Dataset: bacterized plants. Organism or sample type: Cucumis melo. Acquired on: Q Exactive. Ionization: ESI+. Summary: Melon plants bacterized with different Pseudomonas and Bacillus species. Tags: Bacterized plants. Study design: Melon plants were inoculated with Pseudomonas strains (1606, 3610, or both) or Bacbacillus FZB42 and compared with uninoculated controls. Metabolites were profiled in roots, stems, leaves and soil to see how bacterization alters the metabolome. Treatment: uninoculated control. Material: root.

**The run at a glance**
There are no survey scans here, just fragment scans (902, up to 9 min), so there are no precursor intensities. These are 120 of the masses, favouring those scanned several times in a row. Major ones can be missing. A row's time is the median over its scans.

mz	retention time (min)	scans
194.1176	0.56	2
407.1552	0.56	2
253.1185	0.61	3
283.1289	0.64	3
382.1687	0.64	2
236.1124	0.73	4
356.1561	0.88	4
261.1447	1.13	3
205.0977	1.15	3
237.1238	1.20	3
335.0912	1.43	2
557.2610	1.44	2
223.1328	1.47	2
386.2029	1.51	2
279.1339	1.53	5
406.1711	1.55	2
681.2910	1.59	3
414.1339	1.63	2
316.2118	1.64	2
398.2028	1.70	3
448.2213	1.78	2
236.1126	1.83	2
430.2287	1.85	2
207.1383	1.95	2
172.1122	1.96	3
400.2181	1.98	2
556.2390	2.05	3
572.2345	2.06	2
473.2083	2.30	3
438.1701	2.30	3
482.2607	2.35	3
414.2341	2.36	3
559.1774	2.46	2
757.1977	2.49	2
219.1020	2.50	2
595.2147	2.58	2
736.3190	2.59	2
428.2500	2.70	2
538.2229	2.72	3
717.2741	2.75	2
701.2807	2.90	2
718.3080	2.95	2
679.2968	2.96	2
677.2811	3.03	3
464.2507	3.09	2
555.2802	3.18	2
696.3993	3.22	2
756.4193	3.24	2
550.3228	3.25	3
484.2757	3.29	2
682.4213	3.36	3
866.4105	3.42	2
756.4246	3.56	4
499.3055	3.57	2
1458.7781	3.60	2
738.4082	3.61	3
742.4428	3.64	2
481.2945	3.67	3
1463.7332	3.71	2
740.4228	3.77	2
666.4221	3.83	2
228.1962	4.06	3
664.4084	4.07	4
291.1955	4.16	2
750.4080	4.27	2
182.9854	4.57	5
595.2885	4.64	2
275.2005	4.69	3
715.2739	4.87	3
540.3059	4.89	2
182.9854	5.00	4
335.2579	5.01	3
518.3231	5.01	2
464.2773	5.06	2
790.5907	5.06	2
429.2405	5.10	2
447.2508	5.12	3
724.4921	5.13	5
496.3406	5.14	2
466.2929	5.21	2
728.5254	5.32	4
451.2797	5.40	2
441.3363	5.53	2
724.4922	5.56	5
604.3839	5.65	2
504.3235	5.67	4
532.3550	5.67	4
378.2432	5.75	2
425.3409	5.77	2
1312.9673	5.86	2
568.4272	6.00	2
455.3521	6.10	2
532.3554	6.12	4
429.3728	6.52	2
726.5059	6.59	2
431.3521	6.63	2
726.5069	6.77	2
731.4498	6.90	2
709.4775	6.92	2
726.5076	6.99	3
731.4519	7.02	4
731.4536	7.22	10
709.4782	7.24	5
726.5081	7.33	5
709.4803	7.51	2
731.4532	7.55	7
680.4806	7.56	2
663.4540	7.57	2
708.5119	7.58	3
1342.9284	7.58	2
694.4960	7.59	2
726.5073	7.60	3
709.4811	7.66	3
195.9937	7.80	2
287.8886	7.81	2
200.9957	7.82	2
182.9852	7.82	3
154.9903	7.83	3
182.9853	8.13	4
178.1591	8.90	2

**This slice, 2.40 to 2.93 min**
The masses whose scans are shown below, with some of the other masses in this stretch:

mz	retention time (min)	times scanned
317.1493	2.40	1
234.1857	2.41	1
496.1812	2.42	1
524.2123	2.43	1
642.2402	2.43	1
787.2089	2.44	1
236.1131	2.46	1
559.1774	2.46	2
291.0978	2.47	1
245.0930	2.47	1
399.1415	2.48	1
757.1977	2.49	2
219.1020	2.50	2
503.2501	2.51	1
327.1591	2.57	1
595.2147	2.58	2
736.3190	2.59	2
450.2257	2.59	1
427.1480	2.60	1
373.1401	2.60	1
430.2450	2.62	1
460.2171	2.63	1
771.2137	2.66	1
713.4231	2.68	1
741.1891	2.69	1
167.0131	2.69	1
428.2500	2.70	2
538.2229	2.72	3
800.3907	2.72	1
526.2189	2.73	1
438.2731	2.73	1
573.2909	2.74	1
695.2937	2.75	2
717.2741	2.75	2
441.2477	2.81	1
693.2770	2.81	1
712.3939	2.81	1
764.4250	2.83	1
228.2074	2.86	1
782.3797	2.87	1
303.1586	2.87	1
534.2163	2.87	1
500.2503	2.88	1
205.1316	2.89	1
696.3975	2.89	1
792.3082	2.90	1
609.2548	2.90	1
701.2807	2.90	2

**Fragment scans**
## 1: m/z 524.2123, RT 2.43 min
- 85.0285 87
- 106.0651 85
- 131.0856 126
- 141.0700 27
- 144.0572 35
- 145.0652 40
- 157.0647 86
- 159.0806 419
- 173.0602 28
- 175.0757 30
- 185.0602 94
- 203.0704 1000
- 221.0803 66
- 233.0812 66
C25H34NO11+; most likely C25H30O11 as [M+NH4]+. No structure assigned.
Peak formulas, by exact mass:
85.0285 C4H5O2+
131.0856 C10H11+
145.0652 C10H9O+
157.0647 C11H9O+
159.0806 C11H11O+
185.0602 C12H9O2+
203.0704 C12H11O3+
221.0803 C12H13O4+
233.0812 C13H13O4+

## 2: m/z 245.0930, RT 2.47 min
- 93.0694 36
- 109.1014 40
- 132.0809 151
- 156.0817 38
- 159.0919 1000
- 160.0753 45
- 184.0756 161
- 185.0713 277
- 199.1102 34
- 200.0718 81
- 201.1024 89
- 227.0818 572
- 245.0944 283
The ion is C13H13N2O3+.
Peak formulas, by exact mass:
132.0809 C9H10N+
159.0919 C10H11N2+ (loss of C3H2O3)
160.0753 C10H10NO+ (loss of C3H3NO2)
184.0756 C12H10NO+ (loss of CH3NO2)
185.0713 C11H9N2O+ (loss of C2H4O2)
200.0718 C12H10NO2+ (loss of CH3NO)
201.1024 C12H13N2O+ (loss of CO2)
227.0818 C13H11N2O2+ (loss of H2O)
245.0944 precursor

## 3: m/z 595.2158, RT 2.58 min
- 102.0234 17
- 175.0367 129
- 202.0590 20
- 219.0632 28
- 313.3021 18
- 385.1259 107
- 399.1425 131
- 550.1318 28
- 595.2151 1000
C30H36NaO11+; most likely C30H36O11 as [M+Na]+. No structure assigned.
Chance of each structure for C30H36O11 [M+Na]+:
13% COc1cc(C(O)C(CO)Oc2ccc(C(O)C(CO)Oc3ccc(C=CCO)cc3OC)cc2OC)ccc1O (in silico)
6% COc1cc(C(O)C(CO)Oc2c(OC)cc(C3Oc4c(O)cc(CCCO)cc4C3CO)cc2OC)ccc1O (in silico)
3% COc1cc(C(O)C(CO)Oc2ccc(C3OC(c4ccc(O)c(OC)c4)C(CO)C3CO)cc2OC)ccc1O
3% COc1ccc(C(O)C(CO)Oc2c(OC)cc(C3Oc4c(O)cc(CCCO)cc4C3CO)cc2OC)cc1O
75% none of these
Peak formulas, by exact mass:
175.0367 C8H8NaO3+
202.0590 C10H11NaO3+•
219.0632 C10H12NaO4+
385.1259 C19H22NaO7+
595.2151 precursor

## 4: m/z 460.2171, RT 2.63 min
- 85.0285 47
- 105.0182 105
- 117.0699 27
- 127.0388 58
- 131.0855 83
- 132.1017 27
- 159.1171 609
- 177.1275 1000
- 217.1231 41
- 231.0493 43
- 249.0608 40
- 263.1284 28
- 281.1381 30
The ion is C19H35NNaO10+. This ion alone may not settle the call.
Peak formulas, by exact mass:
85.0285 C4H5O2+
105.0182 C3H5O4+
127.0388 C6H7O3+
131.0855 C10H11+
159.1171 C12H15+
177.1275 C12H17O+
217.1231 C14H17O2+
231.0493 C9H11O7+
249.0608 C9H13O8+

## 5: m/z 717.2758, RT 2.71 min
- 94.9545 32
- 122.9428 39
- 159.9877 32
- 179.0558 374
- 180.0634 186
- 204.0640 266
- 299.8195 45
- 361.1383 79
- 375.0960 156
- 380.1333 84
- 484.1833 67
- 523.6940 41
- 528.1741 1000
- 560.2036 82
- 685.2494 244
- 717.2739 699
C35H42N4NaO11+; most likely C35H42N4O11 as [M+Na]+. No structure assigned.
Chance of each structure for C35H42N4O11 [M+Na]+:
6% COC(=O)C1C(=O)c2c([nH]c(Cc3[nH]c(C=O)c(C)c3CCO)c2C)C1c1[nH]c(CC2NC(=O)C(C(O)CO)=C2C)c(C)c1CC(O)C(=O)O (in silico)
4% COC(=O)C1C(=O)c2c([nH]c(Cc3[nH]c(C=O)c(C)c3CCO)c2C)C1c1[nH]c(C(O)C2NC(=O)C(C(O)CO)=C2C)c(C)c1CCC(=O)O (in silico)
90% none of these
Peak formulas, by exact mass:
180.0634 C7H11NNaO3+
204.0640 C9H11NNaO3+
685.2494 C34H38N4NaO10+ (loss of CH4O)
717.2739 precursor

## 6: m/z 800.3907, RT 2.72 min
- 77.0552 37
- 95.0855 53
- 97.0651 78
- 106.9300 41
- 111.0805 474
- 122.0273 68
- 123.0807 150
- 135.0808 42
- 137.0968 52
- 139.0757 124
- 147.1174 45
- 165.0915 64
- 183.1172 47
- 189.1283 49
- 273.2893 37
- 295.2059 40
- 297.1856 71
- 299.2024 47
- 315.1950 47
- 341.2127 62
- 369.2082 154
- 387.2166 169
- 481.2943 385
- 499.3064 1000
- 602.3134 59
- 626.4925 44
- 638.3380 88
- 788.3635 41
Best ion formula, uncertain: C39H62NO14S+.
Peak formulas, by exact mass:
95.0855 C7H11+
97.0651 C6H9O+
111.0805 C7H11O+
122.0273 C3H8NO2S+
123.0807 C8H11O+
135.0808 C9H11O+
137.0968 C9H13O+
139.0757 C8H11O2+
147.1174 C11H15+
165.0915 C10H13O2+
183.1172 C14H15+
189.1283 C13H17O+
297.1856 C20H25O2+
315.1950 C20H27O3+
481.2943 C30H41O5+

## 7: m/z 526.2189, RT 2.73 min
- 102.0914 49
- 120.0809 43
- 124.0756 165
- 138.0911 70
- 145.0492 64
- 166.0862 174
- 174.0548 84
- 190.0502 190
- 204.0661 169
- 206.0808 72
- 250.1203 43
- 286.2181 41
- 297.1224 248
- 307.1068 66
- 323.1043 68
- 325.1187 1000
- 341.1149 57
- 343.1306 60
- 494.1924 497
C27H32N3O8+; most likely C27H31N3O8 as [M+H]+. No structure assigned.
Peak formulas, by exact mass:
102.0914 C5H12NO+
120.0809 C8H10N+
124.0756 C7H10NO+
138.0911 C8H12NO+
145.0492 C6H9O4+
166.0862 C9H12NO2+
174.0548 C10H8NO2+
190.0502 C10H8NO3+
204.0661 C11H10NO3+
206.0808 C11H12NO3+
286.2181 C19H28NO+
297.1224 C17H17N2O3+
307.1068 C18H15N2O3+
323.1043 C18H15N2O4+
325.1187 C18H17N2O4+
341.1149 C18H17N2O5+
343.1306 C18H19N2O5+
494.1924 C26H28N3O7+ (loss of CH4O)

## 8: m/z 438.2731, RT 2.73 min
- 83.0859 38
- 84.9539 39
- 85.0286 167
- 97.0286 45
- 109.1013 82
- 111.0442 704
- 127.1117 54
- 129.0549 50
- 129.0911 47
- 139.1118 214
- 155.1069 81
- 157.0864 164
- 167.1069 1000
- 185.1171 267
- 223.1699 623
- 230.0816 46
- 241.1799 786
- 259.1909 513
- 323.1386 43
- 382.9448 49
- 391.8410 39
Low-mass fragments fit 157.0864 C8H13O3+, 155.1069 C9H15O2+, 129.0549 C6H9O3+, 109.1013 C8H13+, 85.0286 C4H5O2+.

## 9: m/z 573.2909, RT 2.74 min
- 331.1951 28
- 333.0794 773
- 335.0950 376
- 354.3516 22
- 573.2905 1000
C26H46NaO12+; most likely C26H46O12 as [M+Na]+. No structure assigned. A better scan would help confirm this.
Peak formulas, by exact mass:
333.0794 C11H18NaO10+
335.0950 C11H20NaO10+
573.2905 precursor

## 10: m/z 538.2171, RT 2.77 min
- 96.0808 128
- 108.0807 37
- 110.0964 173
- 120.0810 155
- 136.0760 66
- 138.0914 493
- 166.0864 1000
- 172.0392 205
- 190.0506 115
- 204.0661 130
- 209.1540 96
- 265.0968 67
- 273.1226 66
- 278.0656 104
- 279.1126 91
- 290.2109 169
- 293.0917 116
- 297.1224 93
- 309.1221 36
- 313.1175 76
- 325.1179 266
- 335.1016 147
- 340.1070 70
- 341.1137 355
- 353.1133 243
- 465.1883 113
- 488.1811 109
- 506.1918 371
C28H32N3O8+; most likely C28H31N3O8 as [M+H]+. No structure assigned.
Peak formulas, by exact mass:
96.0808 C6H10N+
110.0964 C7H12N+
120.0810 C8H10N+
136.0760 C8H10NO+
138.0914 C8H12NO+
166.0864 C9H12NO2+
172.0392 C10H6NO2+
190.0506 C10H8NO3+
204.0661 C11H10NO3+
209.1540 C13H21O2+
265.0968 C16H13N2O2+
273.1226 C15H17N2O3+
278.0656 C13H12NO6+
279.1126 C17H15N2O2+
293.0917 C17H13N2O3+
297.1224 C17H17N2O3+
313.1175 C17H17N2O4+
325.1179 C18H17N2O4+
335.1016 C19H15N2O4+
341.1137 C18H17N2O5+
353.1133 C19H17N2O5+
465.1883 C27H29O7+ (loss of CH3N3O)
488.1811 C27H26N3O6+
506.1918 C27H28N3O7+ (loss of CH4O)

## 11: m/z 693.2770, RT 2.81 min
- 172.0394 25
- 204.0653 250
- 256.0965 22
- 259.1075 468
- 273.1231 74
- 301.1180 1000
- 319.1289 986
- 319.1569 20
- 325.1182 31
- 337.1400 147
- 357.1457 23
Best ion formula, uncertain: C35H41N4O11+. Class: Tetrapyrroles and derivatives.
Peak formulas, by exact mass:
204.0653 C11H10NO3+
259.1075 C14H15N2O3+
273.1231 C15H17N2O3+
301.1180 C16H17N2O4+
319.1289 C16H19N2O5+
337.1400 C16H21N2O6+

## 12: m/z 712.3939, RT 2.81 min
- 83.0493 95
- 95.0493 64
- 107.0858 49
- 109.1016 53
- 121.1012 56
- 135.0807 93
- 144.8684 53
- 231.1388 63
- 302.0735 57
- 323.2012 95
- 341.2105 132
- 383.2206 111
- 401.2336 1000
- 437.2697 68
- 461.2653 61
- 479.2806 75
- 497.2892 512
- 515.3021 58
C36H58NO13+; most likely C36H54O13 as [M+NH4]+. No structure assigned. Class: Steroids and steroid derivatives.
Peak formulas, by exact mass:
83.0493 C5H7O+
95.0493 C6H7O+
107.0858 C8H11+
109.1016 C8H13+
121.1012 C9H13+
135.0807 C9H11O+
231.1388 C15H19O2+
302.0735 C8H16NO11+
323.2012 C22H27O2+
341.2105 C22H29O3+
383.2206 C24H31O4+
401.2336 C24H33O5+
515.3021 C30H43O7+

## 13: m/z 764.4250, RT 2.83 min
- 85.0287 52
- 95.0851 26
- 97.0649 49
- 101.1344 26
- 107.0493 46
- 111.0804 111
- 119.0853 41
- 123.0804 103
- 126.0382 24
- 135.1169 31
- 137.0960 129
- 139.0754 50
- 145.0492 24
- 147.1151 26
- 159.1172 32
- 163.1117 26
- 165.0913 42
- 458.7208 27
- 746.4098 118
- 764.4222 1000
Low-mass fragments fit 159.1172 C12H15+, 135.1169 C10H15+, 119.0853 C9H11+, 95.0851 C7H11+, 85.0287 C4H5O2+.

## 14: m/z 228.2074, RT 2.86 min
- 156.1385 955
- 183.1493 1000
Best ion formula, uncertain: C12H26N3O+.
Peak formulas, by exact mass:
156.1385 C9H18NO+ (loss of C3H8N2)
183.1493 C10H19N2O+ (loss of C2H7N)

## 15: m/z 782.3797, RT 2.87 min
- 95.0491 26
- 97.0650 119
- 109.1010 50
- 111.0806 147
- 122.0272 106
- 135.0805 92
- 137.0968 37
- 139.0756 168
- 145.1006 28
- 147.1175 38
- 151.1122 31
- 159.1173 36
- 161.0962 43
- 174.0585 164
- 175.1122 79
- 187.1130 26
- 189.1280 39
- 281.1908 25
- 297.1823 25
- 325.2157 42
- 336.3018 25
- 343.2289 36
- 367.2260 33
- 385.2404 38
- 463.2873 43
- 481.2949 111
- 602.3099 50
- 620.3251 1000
C39H60NO13S+; most likely C39H59NO13S as [M+H]+. No structure assigned. Class: Steroids and steroid derivatives.
Peak formulas, by exact mass:
97.0650 C6H9O+
109.1010 C8H13+
111.0806 C7H11O+
122.0272 C3H8NO2S+
135.0805 C9H11O+
139.0756 C8H11O2+
161.0962 C11H13O+
174.0585 C7H12NO2S+
175.1122 C12H15O+
325.2157 C22H29O2+
481.2949 C30H41O5+
602.3099 C36H44NO7+
620.3251 C33H50NO8S+

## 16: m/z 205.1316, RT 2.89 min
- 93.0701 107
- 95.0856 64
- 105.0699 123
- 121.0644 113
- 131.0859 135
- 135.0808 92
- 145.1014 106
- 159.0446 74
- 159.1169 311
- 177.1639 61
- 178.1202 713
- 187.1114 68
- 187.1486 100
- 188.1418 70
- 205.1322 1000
Best ion formula, uncertain: C10H18N2NaO+.
Peak formulas, by exact mass:
93.0701 C7H9+
95.0856 C7H11+
105.0699 C8H9+
121.0644 C8H9O+
131.0859 C10H11+
135.0808 C9H11O+
178.1202 C9H17NNaO+ (loss of HCN)
205.1322 precursor

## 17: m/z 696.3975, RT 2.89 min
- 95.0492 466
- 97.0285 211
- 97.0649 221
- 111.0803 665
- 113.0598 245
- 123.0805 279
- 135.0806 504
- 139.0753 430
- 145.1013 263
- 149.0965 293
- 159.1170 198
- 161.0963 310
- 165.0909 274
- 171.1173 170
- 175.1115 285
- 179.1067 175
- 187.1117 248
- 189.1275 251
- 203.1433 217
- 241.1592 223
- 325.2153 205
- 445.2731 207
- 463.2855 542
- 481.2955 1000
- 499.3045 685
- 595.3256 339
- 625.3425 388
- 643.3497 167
The ion is C36H58NO12+. Class: Steroids and steroid derivatives.
Peak formulas, by exact mass:
95.0492 C6H7O+
97.0285 C5H5O2+
97.0649 C6H9O+
111.0803 C7H11O+
113.0598 C6H9O2+
123.0805 C8H11O+
135.0806 C9H11O+
139.0753 C8H11O2+
145.1013 C11H13+
149.0965 C10H13O+
159.1170 C12H15+
161.0963 C11H13O+
165.0909 C10H13O2+
171.1173 C13H15+
175.1115 C12H15O+
179.1067 C11H15O2+
187.1117 C13H15O+
189.1275 C13H17O+
203.1433 C14H19O+
241.1592 C17H21O+
325.2153 C22H29O2+
499.3045 C30H43O6+
595.3256 C35H47O8+
625.3425 C32H51NO11+•
643.3497 C36H51O10+ (loss of 2 H2O + NH3)

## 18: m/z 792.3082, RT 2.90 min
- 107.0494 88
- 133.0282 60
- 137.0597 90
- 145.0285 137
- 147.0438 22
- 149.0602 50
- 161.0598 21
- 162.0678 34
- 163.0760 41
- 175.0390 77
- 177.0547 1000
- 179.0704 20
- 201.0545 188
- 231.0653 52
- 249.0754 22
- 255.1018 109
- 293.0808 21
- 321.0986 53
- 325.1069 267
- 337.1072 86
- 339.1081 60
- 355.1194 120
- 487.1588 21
Best ion formula, uncertain: C38H50NO17+. This ion alone may not settle the call.
Peak formulas, by exact mass:
107.0494 C7H7O+
133.0282 C8H5O2+
137.0597 C8H9O2+
145.0285 C9H5O2+
149.0602 C9H9O2+
163.0760 C10H11O2+
175.0390 C10H7O3+
177.0547 C10H9O3+
201.0545 C12H9O3+
231.0653 C13H11O4+
255.1018 C16H15O3+
321.0986 C16H17O7+
325.1069 C19H17O5+
337.1072 C20H17O5+
339.1081 C16H19O8+
355.1194 C20H19O6+

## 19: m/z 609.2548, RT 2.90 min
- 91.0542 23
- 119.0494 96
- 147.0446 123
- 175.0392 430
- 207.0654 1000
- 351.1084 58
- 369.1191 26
C30H41O13+; most likely C30H40O13 as [M+H]+. No structure assigned.
Peak formulas, by exact mass:
119.0494 C8H7O+
147.0446 C9H7O2+
175.0392 C10H7O3+
207.0654 C11H11O4+
351.1084 C17H19O8+

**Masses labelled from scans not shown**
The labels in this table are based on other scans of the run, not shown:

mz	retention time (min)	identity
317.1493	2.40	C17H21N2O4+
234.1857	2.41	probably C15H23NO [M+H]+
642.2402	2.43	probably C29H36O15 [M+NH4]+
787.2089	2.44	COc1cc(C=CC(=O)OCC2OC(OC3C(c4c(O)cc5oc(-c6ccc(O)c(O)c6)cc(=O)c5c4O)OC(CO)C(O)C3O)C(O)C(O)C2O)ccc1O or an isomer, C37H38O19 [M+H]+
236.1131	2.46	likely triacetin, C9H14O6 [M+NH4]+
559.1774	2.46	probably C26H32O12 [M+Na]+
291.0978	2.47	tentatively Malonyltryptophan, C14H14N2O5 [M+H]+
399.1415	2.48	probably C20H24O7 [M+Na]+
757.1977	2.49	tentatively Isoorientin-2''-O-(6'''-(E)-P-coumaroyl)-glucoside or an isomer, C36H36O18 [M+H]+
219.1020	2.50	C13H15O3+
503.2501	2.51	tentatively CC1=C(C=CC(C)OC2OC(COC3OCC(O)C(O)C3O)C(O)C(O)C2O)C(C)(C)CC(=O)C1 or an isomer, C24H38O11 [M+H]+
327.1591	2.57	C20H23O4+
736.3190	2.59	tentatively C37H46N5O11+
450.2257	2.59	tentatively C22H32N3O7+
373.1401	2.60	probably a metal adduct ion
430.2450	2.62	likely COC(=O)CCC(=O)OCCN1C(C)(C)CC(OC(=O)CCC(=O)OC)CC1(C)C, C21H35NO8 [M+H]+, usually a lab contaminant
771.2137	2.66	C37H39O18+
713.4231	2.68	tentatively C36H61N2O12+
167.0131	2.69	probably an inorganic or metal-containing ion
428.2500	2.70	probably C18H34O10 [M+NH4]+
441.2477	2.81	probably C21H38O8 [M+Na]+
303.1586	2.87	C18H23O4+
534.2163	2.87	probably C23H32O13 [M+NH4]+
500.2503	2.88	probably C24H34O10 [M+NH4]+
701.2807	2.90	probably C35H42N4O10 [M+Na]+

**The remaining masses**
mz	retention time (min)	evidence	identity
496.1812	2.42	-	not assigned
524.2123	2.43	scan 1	probably C25H30O11 [M+NH4]+
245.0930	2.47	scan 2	C13H13N2O3+
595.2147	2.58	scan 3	probably C30H36O11 [M+Na]+
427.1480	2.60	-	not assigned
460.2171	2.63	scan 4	probably C19H35NNaO10+
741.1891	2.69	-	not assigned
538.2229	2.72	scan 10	probably C28H31N3O8 [M+H]+
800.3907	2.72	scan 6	tentatively C39H62NO14S+
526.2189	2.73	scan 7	probably C27H31N3O8 [M+H]+
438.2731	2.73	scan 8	not assigned
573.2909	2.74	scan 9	probably C26H46O12 [M+Na]+
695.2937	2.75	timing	probably [M+H]+ of the molecule that gives 717.2741 (C35H42N4O11)
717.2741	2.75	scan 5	probably C35H42N4O11 [M+Na]+
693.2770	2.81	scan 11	tentatively C35H41N4O11+
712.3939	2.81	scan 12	probably C36H54O13 [M+NH4]+
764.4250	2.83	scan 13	not assigned
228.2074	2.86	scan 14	tentatively C12H26N3O+
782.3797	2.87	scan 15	probably C39H59NO13S [M+H]+
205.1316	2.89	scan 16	tentatively C10H18N2NaO+
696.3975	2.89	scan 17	C36H58NO12+
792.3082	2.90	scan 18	tentatively C38H50NO17+
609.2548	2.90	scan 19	probably C30H40O13 [M+H]+

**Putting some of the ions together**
- At 2.75 min, 2 masses probably come from one molecule, C35H42N4O11: 717.2741 [M+Na]+ and 695.2937 [M+H]+.